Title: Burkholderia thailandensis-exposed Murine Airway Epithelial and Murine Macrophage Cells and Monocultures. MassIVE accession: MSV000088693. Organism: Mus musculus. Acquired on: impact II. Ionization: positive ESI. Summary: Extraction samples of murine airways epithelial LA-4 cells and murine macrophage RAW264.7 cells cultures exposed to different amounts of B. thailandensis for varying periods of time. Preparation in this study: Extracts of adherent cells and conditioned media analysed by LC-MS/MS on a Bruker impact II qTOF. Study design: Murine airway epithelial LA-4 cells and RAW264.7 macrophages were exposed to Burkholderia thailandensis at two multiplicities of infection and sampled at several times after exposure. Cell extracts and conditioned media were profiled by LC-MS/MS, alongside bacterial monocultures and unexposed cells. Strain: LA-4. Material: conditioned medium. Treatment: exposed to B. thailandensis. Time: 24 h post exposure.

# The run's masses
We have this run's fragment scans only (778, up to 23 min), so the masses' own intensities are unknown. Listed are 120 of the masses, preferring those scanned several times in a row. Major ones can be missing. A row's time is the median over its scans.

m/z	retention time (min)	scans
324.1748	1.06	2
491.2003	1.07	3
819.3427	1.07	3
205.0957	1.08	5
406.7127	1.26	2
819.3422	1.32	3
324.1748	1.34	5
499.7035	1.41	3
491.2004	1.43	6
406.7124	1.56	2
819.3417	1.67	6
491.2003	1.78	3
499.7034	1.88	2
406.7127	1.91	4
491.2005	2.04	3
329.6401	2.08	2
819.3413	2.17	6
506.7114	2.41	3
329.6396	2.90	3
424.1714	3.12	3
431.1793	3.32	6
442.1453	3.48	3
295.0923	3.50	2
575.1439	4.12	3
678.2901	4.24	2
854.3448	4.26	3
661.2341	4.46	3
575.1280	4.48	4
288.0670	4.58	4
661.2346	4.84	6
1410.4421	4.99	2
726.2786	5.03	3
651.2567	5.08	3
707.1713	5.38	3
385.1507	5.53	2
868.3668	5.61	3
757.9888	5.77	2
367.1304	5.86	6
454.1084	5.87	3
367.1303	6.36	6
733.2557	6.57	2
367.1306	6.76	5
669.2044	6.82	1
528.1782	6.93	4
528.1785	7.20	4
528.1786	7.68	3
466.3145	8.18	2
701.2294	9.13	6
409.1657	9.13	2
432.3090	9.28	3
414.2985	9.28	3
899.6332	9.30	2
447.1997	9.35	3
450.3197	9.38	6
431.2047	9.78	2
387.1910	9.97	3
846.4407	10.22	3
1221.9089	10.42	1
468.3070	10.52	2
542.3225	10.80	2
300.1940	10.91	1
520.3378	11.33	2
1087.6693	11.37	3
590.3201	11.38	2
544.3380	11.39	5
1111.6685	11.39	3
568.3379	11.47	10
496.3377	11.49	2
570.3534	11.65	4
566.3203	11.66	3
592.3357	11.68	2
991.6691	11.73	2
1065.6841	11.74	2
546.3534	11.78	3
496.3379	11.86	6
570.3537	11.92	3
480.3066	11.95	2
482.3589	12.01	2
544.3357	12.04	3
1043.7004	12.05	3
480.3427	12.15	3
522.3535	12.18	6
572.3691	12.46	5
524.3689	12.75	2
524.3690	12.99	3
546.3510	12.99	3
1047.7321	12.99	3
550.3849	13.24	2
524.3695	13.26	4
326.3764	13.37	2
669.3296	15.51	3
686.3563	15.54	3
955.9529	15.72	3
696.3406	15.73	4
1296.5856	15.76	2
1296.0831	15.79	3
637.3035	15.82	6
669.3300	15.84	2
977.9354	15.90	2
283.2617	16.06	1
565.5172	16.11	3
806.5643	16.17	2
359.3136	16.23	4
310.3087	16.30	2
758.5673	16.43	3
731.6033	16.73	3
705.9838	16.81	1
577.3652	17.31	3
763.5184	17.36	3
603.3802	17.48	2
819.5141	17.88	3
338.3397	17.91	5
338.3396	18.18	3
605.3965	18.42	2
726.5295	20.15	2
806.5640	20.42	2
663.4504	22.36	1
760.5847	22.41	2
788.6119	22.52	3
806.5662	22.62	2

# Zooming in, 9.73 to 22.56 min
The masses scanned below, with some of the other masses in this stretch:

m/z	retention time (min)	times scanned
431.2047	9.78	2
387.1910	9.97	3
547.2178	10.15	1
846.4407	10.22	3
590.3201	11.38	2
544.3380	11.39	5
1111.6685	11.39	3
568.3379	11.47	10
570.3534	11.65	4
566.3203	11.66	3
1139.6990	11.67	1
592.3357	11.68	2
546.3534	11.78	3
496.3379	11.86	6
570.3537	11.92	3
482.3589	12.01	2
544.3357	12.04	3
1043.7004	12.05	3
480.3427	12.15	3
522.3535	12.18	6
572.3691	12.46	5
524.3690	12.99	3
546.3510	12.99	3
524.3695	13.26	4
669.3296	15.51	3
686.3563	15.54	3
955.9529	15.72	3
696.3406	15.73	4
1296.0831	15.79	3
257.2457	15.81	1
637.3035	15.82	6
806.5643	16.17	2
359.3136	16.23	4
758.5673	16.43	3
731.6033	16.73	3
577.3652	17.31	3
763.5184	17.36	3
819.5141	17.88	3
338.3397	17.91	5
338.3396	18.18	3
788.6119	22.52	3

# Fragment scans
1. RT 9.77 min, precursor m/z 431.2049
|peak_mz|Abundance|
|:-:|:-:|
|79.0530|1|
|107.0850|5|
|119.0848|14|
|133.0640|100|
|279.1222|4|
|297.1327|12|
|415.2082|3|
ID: Ion C24H31O7+, likely [M+H]+ of C24H30O7; structure open. Confidence 0.90. Likely class: Benzene and substituted derivatives.
Fragment ions:
- 297.1327: C15H21O6+
- 279.1222: C15H19O5+
- 133.0640: C9H9O+
- 119.0848: C9H11+
- 107.0850: C8H11+

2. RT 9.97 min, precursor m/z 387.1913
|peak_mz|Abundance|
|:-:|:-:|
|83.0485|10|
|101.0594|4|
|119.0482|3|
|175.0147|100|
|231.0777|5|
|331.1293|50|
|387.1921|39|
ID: Mass differences fit C4H8 to 331.1293. Candidate ion formulas, none certain: C19H32O6P+, score 0.54; C24H28NaO3+, score 0.09. The first would be C19H31O6P as [M+H]+. If C19H32O6P+: fragment formulas: 331.1293 C15H24O6P+, 231.0777 C10H16O4P+, 175.0147 C6H8O4P+, 101.0594 C5H9O2+, 83.0485 C5H7O+.

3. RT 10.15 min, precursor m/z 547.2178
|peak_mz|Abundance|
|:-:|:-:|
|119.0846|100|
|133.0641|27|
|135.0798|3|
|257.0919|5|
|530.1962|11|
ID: By mass alone: 119.0846 C9H11+. Candidate ion formulas, none certain: C19H40NaO16+, score 0.08.

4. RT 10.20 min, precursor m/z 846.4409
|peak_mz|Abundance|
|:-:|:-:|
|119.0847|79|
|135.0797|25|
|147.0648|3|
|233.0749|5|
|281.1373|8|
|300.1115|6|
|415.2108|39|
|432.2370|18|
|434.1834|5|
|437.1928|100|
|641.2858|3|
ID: By mass alone: 135.0797 C9H11O+, 119.0847 C9H11+.

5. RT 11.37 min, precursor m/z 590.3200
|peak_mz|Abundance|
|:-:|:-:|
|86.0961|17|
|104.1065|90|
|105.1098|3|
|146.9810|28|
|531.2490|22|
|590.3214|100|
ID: A weak lead: LPC 22:6, C30H50NO7P, [M+Na]+. Confidence 0.60.
Fragment ions:
- 590.3214: C30H50NNaO7P+ (precursor)
- 146.9810: C2H5NaO4P+
- 104.1065: C5H14NO+
- 86.0961: C5H12N+

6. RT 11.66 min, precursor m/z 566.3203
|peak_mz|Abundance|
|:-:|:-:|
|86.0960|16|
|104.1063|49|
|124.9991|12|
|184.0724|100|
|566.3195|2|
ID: A weak lead: LPC 22:7, C30H48NO7P, [M+H]+. Confidence 0.76.
Fragment ions:
- 566.3195: C30H49NO7P+ (precursor)
- 184.0724: C5H15NO4P+
- 124.9991: C2H6O4P+
- 104.1063: C5H14NO+
- 86.0960: C5H12N+

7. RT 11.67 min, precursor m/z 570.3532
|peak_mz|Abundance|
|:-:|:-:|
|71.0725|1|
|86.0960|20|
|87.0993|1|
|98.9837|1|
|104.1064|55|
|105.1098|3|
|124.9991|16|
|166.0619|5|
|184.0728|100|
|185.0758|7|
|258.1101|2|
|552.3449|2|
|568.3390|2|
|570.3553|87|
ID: LPC 22:5, C30H52NO7P, [M+H]+; lysophosphatidylcholine by its class-specific fragments. The chain is known only by its carbons and double bonds.
Fragment ions:
- 570.3553: C30H53NO7P+ (precursor)
- 184.0728: C5H15NO4P+
- 166.0619: C5H13NO3P+
- 124.9991: C2H6O4P+
- 104.1064: C5H14NO+
- 86.0960: C5H12N+

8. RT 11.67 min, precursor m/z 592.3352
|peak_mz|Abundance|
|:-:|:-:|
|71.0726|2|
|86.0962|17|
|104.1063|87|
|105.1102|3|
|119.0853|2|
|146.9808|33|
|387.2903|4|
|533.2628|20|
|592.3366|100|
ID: Elutes with scan 7, and the two masses fit one molecule, C30H52NO7P, as [M+H]+ there and [M+Na]+ here. Probably LPC 22:5, C30H52NO7P, as [M+Na]+. Confidence 0.89.
Fragment ions:
- 592.3366: C30H52NNaO7P+ (precursor)
- 533.2628: C27H43NaO7P+ loss of C3H9N
- 146.9808: C2H5NaO4P+
- 104.1063: C5H14NO+
- 86.0962: C5H12N+

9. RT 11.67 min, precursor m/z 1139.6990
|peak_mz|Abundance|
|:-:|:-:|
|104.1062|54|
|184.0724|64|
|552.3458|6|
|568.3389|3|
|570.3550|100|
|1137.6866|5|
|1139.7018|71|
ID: Elutes with scan 7, and the two masses fit one molecule, C30H52NO7P, as [M+H]+ there and [2M+H]+ here. The ion is then C60H105N2O14P2+.
Fragment ions:
- 1139.7018: C60H105N2O14P2+ (precursor)
- 184.0724: C5H15NO4P+
- 104.1062: C5H14NO+

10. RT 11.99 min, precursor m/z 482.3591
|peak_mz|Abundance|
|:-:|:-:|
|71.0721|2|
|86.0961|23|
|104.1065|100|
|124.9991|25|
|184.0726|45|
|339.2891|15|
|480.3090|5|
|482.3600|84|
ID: Probably LPC O-16:0, C24H52NO6P, as [M+H]+. Confidence 0.73.
Fragment ions:
- 482.3600: C24H53NO6P+ (precursor)
- 339.2891: C21H39O3+
- 184.0726: C5H15NO4P+
- 124.9991: C2H6O4P+
- 104.1065: C5H14NO+
- 86.0961: C5H12N+

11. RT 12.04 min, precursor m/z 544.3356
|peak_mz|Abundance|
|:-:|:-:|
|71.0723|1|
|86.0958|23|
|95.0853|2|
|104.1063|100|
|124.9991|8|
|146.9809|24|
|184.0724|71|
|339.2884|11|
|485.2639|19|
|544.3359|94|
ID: Lipid LPC 18:1 (C26H52NO7P, [M+Na]+); chains and positions are not fixed. Another ion of the same compound would help confirm this. Confidence 0.91.
Fragment ions:
- 544.3359: C26H52NNaO7P+ (precursor)
- 339.2884: C21H39O3+
- 146.9809: C2H5NaO4P+
- 104.1063: C5H14NO+
- 86.0958: C5H12N+

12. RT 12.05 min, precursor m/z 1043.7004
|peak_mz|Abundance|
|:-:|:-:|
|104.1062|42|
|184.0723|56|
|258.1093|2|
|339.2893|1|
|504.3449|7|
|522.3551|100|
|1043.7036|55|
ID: Elutes with scan 11, and the two masses fit one molecule, C26H52NO7P, as [M+Na]+ there and [2M+H]+ here. That would make the ion C52H105N2O14P2+.

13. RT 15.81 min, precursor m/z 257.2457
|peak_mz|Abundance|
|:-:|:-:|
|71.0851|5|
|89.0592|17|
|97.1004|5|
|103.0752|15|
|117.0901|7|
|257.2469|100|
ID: Ion C16H33O2+, likely [M+H]+ of C16H32O2; structure open. Confidence 0.96.
Structure candidates for C16H32O2 [M+H]+, most likely first:
- Ethyl myristate, CCCCCCCCCCCCCC(=O)OCC: 0.32
- Methyl pentadecanoate, CCCCCCCCCCCCCCC(=O)OC: 0.10
- Palmitic acid, CCCCCCCCCCCCCCCC(=O)O: 0.07
- not listed: 0.51
Fragment ions:
- 257.2469: C16H33O2+ (precursor)
- 117.0901: C6H13O2+
- 103.0752: C5H11O2+
- 97.1004: C7H13+
- 71.0851: C5H11+

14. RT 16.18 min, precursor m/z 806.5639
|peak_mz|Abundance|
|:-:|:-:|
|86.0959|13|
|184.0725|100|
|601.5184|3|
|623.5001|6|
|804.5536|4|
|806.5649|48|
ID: phosphatidylcholine; PC 38:6; C46H80NO8P; [M+H]+. Sum composition; the individual chains are not resolved.
Fragment ions:
- 806.5649: C46H81NO8P+ (precursor)
- 184.0725: C5H15NO4P+
- 86.0959: C5H12N+

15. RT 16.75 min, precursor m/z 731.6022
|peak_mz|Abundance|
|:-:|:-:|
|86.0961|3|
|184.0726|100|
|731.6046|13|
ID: The ion is C41H84N2O6P+. Confidence 0.99. Likely class: Sphingolipids.
Fragment ions:
- 731.6046: C41H84N2O6P+ (precursor)
- 184.0726: C5H15NO4P+

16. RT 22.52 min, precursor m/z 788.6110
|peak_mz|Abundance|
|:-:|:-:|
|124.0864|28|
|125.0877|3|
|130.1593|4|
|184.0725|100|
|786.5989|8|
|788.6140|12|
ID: Fragments are those of a phosphatidylcholine. Mass fits PC 36:1, C44H86NO8P, as [M+H]+. Only the total of carbons and double bonds is known.
Fragment ions:
- 788.6140: C44H87NO8P+ (precursor)
- 184.0725: C5H15NO4P+

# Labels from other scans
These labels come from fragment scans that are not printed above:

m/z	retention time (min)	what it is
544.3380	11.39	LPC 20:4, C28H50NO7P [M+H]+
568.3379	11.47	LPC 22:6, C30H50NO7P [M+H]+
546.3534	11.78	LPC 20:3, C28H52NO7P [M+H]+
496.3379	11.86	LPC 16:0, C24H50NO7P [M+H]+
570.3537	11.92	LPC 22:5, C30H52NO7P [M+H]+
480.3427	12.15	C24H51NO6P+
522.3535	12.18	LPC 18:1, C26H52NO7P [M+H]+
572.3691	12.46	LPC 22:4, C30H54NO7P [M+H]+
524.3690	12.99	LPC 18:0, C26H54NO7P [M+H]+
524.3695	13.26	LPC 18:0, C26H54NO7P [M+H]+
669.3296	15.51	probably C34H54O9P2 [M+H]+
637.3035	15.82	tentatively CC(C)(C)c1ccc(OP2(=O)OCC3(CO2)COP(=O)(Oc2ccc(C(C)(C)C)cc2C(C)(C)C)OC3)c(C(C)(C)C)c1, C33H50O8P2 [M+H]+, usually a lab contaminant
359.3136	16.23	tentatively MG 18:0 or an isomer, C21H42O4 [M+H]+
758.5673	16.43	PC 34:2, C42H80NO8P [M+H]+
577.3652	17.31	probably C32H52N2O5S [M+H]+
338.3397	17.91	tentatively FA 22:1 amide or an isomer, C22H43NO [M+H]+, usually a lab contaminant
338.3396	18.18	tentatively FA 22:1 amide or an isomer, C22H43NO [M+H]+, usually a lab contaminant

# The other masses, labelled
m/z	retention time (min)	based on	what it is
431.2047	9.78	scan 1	probably C24H30O7 [M+H]+
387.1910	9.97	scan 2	unassigned
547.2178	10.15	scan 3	unassigned
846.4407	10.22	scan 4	unassigned
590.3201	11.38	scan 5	tentatively LPC 22:6, C30H50NO7P [M+Na]+
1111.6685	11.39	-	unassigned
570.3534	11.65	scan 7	LPC 22:5, C30H52NO7P [M+H]+
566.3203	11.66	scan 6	tentatively LPC 22:7, C30H48NO7P [M+H]+
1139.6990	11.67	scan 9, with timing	probably [2M+H]+ of the molecule that gives 570.3534 (LPC 22:5)
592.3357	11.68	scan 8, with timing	probably [M+Na]+ of the molecule that gives 570.3534 (LPC 22:5)
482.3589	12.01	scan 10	likely LPC O-16:0, C24H52NO6P [M+H]+
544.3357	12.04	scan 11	likely LPC 18:1, C26H52NO7P [M+Na]+
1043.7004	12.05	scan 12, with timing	probably [2M+H]+ of the molecule that gives 544.3357 (likely LPC 18:1)
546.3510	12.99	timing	probably [M+Na]+ of the molecule that gives 524.3690 (LPC 18:0)
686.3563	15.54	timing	probably [M+NH4]+ of the molecule that gives 669.3296 (C34H54O9P2)
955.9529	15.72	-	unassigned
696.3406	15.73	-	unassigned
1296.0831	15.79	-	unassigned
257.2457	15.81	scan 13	probably C16H32O2 [M+H]+
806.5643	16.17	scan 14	PC 38:6, C46H80NO8P [M+H]+
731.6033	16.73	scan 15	C41H84N2O6P+
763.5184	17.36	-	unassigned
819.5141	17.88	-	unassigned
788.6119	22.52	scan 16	PC 36:1, C44H86NO8P [M+H]+

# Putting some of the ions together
- At 11.65 min, 3 masses probably come from one molecule, LPC 22:5 (C30H52NO7P): 570.3534 [M+H]+, 592.3357 [M+Na]+ and 1139.6990 [2M+H]+.
- At 12.04 min, 2 masses probably come from one molecule, likely LPC 18:1 (C26H52NO7P): 544.3357 [M+Na]+ and 1043.7004 [2M+H]+.
- At 12.99 min, 2 masses probably come from one molecule, LPC 18:0 (C26H54NO7P): 524.3690 [M+H]+ and 546.3510 [M+Na]+.
- At 15.51 min, 2 masses probably come from one molecule, C34H54O9P2: 669.3296 [M+H]+ and 686.3563 [M+NH4]+.